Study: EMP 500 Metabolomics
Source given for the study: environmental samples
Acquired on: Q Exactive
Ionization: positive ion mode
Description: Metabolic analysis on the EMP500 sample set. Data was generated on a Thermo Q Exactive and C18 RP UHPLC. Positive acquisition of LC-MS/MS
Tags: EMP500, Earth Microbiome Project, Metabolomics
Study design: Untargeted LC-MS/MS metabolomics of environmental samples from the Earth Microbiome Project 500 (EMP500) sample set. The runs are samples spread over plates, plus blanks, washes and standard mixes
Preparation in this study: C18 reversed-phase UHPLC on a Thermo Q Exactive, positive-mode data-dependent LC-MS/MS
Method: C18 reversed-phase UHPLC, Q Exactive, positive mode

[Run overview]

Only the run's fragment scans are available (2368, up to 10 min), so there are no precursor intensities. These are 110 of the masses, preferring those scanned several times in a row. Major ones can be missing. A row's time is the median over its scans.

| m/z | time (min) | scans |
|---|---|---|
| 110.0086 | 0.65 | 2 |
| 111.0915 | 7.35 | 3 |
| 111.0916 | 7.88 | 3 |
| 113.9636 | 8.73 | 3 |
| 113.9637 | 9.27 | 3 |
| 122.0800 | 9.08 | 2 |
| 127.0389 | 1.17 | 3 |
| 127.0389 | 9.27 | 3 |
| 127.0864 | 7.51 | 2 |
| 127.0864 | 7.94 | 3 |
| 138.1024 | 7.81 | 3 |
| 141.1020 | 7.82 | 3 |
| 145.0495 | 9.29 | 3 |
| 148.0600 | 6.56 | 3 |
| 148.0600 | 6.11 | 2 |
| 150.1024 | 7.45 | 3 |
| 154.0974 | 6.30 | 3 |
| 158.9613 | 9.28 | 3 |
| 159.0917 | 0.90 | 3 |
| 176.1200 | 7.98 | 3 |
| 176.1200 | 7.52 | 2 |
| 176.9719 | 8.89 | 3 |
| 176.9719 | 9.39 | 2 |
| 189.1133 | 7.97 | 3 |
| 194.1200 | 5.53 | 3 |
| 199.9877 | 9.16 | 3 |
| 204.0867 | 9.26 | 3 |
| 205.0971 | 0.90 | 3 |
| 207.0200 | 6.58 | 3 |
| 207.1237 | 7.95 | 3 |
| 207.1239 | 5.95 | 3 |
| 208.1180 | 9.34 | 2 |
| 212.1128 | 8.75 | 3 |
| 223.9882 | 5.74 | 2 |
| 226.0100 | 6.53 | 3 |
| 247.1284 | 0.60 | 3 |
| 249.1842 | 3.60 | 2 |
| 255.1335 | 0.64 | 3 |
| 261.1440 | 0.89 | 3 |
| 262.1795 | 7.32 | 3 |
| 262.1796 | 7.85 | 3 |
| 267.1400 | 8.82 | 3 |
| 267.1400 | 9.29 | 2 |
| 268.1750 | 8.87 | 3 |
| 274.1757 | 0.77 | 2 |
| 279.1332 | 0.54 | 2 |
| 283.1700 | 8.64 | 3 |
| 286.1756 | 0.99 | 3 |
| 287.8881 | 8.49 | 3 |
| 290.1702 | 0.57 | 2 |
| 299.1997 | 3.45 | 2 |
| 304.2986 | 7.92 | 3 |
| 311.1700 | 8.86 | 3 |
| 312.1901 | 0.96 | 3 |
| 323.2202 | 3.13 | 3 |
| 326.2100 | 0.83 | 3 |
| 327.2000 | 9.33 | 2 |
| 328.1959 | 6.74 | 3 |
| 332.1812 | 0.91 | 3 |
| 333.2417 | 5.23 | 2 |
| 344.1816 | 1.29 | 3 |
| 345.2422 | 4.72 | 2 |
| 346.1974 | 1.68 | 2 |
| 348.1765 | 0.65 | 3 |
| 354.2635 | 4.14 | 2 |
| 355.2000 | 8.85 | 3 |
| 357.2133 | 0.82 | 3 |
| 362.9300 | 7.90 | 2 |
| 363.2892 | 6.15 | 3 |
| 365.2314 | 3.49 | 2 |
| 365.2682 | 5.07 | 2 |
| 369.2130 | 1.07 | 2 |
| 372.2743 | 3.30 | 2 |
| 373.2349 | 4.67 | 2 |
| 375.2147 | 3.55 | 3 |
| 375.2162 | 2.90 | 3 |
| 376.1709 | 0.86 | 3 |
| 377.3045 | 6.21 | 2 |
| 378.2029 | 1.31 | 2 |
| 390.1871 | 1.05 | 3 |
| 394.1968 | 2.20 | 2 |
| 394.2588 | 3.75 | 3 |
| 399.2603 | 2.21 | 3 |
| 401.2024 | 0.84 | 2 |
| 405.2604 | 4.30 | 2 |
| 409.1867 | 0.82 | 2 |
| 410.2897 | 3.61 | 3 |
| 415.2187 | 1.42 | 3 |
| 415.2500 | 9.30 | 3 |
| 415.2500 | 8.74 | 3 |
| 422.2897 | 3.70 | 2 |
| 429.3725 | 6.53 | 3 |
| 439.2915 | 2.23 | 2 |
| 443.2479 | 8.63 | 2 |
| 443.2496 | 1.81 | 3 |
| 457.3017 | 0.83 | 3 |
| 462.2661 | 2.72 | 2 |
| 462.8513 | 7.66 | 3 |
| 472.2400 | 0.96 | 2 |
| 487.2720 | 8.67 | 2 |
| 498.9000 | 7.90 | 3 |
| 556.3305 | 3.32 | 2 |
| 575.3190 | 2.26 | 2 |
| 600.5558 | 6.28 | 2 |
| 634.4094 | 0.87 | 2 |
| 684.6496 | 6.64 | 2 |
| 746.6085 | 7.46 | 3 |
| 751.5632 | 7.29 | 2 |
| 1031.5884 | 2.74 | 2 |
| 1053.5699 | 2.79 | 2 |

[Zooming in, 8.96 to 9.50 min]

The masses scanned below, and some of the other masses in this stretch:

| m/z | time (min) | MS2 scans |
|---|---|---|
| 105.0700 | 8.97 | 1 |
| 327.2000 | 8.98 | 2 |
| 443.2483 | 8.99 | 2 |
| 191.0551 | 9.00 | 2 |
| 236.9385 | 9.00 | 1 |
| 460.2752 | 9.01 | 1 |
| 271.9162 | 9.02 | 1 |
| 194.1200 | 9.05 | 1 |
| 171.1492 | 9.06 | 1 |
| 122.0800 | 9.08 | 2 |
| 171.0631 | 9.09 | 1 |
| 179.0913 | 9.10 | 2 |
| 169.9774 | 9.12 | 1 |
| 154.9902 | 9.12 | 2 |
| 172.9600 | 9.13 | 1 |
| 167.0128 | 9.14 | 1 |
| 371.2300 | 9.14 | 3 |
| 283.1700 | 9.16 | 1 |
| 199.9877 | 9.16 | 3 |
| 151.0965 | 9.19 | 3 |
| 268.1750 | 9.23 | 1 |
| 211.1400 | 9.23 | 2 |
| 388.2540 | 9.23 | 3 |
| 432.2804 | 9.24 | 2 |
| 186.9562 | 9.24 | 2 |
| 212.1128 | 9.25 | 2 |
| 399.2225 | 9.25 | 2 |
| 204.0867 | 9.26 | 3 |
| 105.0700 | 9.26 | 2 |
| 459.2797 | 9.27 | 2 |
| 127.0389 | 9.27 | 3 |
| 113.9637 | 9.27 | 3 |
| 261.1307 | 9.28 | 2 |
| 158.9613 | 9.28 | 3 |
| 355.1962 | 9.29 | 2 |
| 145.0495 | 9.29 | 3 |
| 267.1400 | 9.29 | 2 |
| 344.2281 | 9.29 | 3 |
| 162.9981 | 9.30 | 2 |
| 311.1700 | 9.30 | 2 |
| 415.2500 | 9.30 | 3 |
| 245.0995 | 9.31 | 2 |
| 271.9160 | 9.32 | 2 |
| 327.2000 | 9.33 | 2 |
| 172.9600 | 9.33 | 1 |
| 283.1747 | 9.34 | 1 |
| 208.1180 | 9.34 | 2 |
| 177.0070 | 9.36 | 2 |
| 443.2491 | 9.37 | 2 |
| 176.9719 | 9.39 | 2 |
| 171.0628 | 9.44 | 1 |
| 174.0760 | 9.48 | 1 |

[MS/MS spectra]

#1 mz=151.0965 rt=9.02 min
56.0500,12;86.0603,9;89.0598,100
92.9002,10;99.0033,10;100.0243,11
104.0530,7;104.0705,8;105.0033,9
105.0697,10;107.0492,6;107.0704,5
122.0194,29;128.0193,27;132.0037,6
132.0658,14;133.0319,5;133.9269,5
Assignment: [M+H]+ of C6H14O4; a weak lead is Triethylene glycol, OCCOCCOCCO or something close to it.

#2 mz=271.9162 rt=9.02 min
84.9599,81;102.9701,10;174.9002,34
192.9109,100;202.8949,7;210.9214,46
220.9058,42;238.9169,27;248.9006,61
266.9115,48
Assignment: Likely inorganic or metal-containing ion. Estimated probability 0.80.

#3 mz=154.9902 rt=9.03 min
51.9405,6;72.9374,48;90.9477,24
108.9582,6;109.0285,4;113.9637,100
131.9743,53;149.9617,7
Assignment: Likely inorganic or metal-containing ion. Estimated probability 0.80.

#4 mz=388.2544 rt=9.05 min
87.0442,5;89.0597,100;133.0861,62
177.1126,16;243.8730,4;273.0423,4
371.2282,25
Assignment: Likely Octaethylene glycol, OCCOCCOCCOCCOCCOCCOCCOCCO (C16H34O9, [M+NH4]+). Estimated probability 0.90. Likely class: Organooxygen compounds.
Fragment ions: 371.2282 = C16H35O9+ (loss of NH3); 177.1126 = C8H17O4+ (piece *CCOCCOCCOCCO); 133.0861 = C6H13O3+ (piece *CCOCCOCCO); 89.0597 = C4H9O2+ (piece *CCOCCO); 87.0442 = C4H7O2+
Ranked candidates for C16H34O9 [M+NH4]+: Octaethylene glycol, OCCOCCOCCOCCOCCOCCOCCOCCO (0.90); not listed (0.10)

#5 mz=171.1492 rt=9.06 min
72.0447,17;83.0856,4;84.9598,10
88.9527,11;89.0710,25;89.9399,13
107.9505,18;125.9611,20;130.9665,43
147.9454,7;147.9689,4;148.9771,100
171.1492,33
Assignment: Ion formula probably C9H19N2O+. Much of the strong signal is not assigned to this ion.

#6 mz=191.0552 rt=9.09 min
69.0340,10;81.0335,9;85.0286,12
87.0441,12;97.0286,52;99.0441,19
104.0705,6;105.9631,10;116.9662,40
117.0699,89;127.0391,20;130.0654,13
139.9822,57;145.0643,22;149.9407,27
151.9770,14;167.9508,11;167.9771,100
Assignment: Ion formula C7H11O6+; adduct and structure open. This scan alone may not settle the call. Much of the strong signal is not assigned to this ion.

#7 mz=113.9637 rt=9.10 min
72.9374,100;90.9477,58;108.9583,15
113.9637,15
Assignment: Likely iron adduct ion: FeC2H4NO+. Estimated probability 0.97.

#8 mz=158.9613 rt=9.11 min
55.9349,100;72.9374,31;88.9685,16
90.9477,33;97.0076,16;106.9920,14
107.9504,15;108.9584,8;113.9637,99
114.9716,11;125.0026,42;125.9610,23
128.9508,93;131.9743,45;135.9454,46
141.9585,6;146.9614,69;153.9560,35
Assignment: Likely salt cluster ion. Estimated probability 0.80.

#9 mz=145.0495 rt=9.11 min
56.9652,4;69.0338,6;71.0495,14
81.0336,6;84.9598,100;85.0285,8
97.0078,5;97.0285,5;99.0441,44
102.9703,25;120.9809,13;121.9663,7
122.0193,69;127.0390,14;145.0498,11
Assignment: Ion formula probably C6H9O4+. May be an in-source fragment. Much of the strong signal is not assigned to this ion.

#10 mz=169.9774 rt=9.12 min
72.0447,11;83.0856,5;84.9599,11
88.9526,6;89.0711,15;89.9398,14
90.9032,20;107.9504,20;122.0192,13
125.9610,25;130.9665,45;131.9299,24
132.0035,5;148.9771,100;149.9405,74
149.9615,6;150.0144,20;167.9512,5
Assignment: Likely inorganic or metal-containing ion. Estimated probability 0.80.

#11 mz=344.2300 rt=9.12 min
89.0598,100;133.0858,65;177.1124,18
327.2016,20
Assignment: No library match. Formula: undetermined. By mass alone: 133.0858 C6H13O3+, 89.0598 C4H9O2+. Possible markers: 133.0858 (polyethylene glycol unit), 89.0598 (polyethylene glycol unit).

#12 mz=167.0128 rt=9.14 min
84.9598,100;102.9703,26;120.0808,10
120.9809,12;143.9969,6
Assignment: Likely calcium adduct ion: CaC5H7N2O2+. Estimated probability 0.86.

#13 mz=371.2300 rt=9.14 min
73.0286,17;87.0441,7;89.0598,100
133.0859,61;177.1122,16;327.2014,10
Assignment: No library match. Formula: undetermined. By mass alone: 133.0859 C6H13O3+, 89.0598 C4H9O2+, 87.0441 C4H7O2+, 73.0286 C3H5O2+. Possible markers: 133.0859 (polyethylene glycol unit), 89.0598 (polyethylene glycol unit).

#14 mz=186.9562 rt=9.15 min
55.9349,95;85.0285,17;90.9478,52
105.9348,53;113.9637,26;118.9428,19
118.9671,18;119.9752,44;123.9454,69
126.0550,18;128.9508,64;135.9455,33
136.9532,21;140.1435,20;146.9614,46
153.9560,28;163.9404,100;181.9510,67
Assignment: Likely inorganic or metal-containing ion. Estimated probability 0.80.

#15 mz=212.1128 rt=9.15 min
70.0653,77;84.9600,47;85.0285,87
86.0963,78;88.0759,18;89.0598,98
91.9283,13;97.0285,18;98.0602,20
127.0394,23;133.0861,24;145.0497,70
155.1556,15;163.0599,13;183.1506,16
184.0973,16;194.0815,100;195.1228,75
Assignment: Ion formula probably C7H18NO6+. Estimated probability 0.83. Likely class: Organooxygen compounds.
Fragment ions: 163.0599 = C6H11O5+; 145.0497 = C6H9O4+; 133.0861 = C6H13O3+ (loss of CH5NO3); 127.0394 = C6H7O3+; 97.0285 = C5H5O2+; 89.0598 = C4H9O2+; 85.0285 = C4H5O2+

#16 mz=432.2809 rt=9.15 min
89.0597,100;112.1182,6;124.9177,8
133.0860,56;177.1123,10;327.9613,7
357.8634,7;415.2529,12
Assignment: Likely Nonaethylene glycol, OCCOCCOCCOCCOCCOCCOCCOCCOCCO (C18H38O10, [M+NH4]+). Estimated probability 0.86. Likely class: Organooxygen compounds.
Fragment ions: 415.2529 = C18H39O10+ (loss of NH3); 177.1123 = C8H17O4+ (piece *CCOCCOCCOCCO); 133.0860 = C6H13O3+ (piece *CCOCCOCCO); 89.0597 = C4H9O2+ (piece *CCOCCO)
Ranked candidates for C18H38O10 [M+NH4]+: Nonaethylene glycol, OCCOCCOCCOCCOCCOCCOCCOCCOCCO (0.86); not listed (0.14)

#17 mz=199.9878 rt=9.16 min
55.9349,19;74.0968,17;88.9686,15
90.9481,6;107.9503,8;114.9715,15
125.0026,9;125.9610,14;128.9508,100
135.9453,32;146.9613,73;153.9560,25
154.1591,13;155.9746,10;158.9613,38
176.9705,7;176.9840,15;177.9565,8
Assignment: Likely inorganic or metal-containing ion. Estimated probability 0.80.

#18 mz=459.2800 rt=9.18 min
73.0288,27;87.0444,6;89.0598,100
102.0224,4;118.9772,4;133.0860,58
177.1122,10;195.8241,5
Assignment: [M+H]+ of C20H42O11; probably decaethylene glycol, OCCOCCOCCOCCOCCOCCOCCOCCOCCOCCO or a near isomer. Estimated probability 0.88. Likely class: Organooxygen compounds.
Fragment ions: 177.1122 = C8H17O4+; 133.0860 = C6H13O3+; 89.0598 = C4H9O2+; 87.0444 = C4H7O2+; 73.0288 = C3H5O2+
Ranked candidates for C20H42O11 [M+H]+: decaethylene glycol, OCCOCCOCCOCCOCCOCCOCCOCCOCCOCCO (0.46); not listed (0.54)

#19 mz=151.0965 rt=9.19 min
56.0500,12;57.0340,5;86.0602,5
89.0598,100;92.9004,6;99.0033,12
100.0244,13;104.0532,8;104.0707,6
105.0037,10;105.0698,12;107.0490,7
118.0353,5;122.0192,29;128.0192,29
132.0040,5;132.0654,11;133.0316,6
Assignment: [M+H]+ of C6H14O4; a weak lead is Triethylene glycol, OCCOCCOCCO or something close to it. Much of the strong signal is not assigned to this ion.

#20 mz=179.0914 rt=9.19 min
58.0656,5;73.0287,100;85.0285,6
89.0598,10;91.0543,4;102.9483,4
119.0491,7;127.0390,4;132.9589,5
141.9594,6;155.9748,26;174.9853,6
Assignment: Ion formula probably C7H15O5+. Estimated probability 0.66.
Fragment ions: 127.0390 = C6H7O3+; 89.0598 = C4H9O2+ (loss of C3H6O3); 85.0285 = C4H5O2+; 73.0287 = C3H5O2+
Ranked candidates for C7H14O5 [M+H]+: 2-ethoxyoxane-3,4,5-triol, CCOC1OCC(O)C(O)C1O (0.14); OCCOCCOC1OCCO1 (in silico) (0.07); 2-[2-(2-hydroxyethoxy)ethoxy]ethyl formate, O=COCCOCCOCCO (0.04); 4-(1,3-dioxolan-2-yl)butane-1,2,3-triol, OCC(O)C(O)CC1OCCO1 (0.04); not listed (0.71)

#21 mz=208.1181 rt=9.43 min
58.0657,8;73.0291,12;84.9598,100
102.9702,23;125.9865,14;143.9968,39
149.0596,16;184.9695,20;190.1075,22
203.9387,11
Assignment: Ion formula probably C8H18NO5+. The call may need more than this one scan. Much of the strong signal is not assigned to this ion.

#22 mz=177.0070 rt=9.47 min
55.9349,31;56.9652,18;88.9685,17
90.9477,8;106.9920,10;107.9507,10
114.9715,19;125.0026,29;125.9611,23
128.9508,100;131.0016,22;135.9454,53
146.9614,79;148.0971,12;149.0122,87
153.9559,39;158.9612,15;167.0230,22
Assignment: Likely iron adduct ion: FeC2H9N4O2+. Estimated probability 0.91.

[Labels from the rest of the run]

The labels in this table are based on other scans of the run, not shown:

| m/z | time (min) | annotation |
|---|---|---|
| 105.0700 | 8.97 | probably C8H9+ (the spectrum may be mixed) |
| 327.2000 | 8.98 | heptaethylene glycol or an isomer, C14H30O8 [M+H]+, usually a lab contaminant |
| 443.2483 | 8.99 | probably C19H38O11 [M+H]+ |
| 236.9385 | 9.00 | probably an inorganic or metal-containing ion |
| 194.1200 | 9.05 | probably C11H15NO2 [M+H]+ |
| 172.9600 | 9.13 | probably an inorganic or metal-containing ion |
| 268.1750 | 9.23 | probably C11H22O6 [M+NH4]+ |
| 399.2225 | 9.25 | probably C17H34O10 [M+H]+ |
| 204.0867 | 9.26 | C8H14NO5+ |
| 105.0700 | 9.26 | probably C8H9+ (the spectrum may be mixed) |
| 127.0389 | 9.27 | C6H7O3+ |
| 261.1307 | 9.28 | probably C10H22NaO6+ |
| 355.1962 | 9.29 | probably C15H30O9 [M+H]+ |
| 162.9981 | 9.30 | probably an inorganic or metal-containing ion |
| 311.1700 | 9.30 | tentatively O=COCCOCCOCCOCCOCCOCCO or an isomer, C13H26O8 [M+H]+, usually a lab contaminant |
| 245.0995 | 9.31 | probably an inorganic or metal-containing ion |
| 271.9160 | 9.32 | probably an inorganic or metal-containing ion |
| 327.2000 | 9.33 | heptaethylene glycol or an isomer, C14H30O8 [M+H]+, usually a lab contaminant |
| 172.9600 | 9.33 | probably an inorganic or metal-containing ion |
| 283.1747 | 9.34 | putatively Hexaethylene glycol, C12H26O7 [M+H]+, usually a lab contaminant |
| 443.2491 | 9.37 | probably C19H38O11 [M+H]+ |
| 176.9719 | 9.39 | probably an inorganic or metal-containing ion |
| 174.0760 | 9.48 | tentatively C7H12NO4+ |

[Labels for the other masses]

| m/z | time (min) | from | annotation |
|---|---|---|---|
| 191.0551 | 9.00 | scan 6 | probably C7H11O6+ (the spectrum may be mixed) |
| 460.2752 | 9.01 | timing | probably [M+NH4]+ of the molecule that gives 443.2483 (C19H38O11) |
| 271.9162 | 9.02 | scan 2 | probably an inorganic or metal-containing ion |
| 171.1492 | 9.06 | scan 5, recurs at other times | tentatively C9H19N2O+ (the spectrum may be mixed) (perhaps background, or a peak's tail) |
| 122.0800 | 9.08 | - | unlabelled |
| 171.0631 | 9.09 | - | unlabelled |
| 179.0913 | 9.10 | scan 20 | tentatively C7H15O5+ |
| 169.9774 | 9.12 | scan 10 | probably an inorganic or metal-containing ion |
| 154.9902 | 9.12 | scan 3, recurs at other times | probably an inorganic or metal-containing ion (perhaps background, or a peak's tail) |
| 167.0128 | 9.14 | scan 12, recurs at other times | probably a calcium adduct ion (perhaps background, or a peak's tail) |
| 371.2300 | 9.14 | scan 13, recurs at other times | unlabelled (perhaps background, or a peak's tail) |
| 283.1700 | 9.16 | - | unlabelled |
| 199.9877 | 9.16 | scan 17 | probably an inorganic or metal-containing ion |
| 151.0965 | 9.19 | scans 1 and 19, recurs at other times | tentatively Triethylene glycol or an isomer, C6H14O4 [M+H]+, usually a lab contaminant (perhaps background, or a peak's tail) |
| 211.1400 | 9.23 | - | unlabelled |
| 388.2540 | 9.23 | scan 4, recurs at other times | likely Octaethylene glycol, C16H34O9 [M+NH4]+, usually a lab contaminant (perhaps background, or a peak's tail) |
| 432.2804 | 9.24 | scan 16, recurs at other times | likely Nonaethylene glycol, C18H38O10 [M+NH4]+, usually a lab contaminant (perhaps background, or a peak's tail) |
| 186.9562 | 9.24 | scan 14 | probably an inorganic or metal-containing ion |
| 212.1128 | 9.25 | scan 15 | tentatively C7H18NO6+ |
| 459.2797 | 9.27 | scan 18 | likely decaethylene glycol or an isomer, C20H42O11 [M+H]+, usually a lab contaminant |
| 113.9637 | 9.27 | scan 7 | probably an iron adduct ion |
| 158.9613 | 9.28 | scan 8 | probably a salt cluster ion |
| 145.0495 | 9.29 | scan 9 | tentatively C6H9O4+ (the spectrum may be mixed) |
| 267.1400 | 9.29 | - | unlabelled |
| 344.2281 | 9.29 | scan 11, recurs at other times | unlabelled (perhaps background, or a peak's tail) |
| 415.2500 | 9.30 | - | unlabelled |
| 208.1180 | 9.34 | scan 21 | tentatively C8H18NO5+ (the spectrum may be mixed) |
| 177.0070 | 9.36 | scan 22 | probably an iron adduct ion |
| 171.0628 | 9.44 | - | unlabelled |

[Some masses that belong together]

- At 8.99 min, 2 masses probably come from one molecule, C19H38O11: 443.2483 [M+H]+ and 460.2752 [M+NH4]+.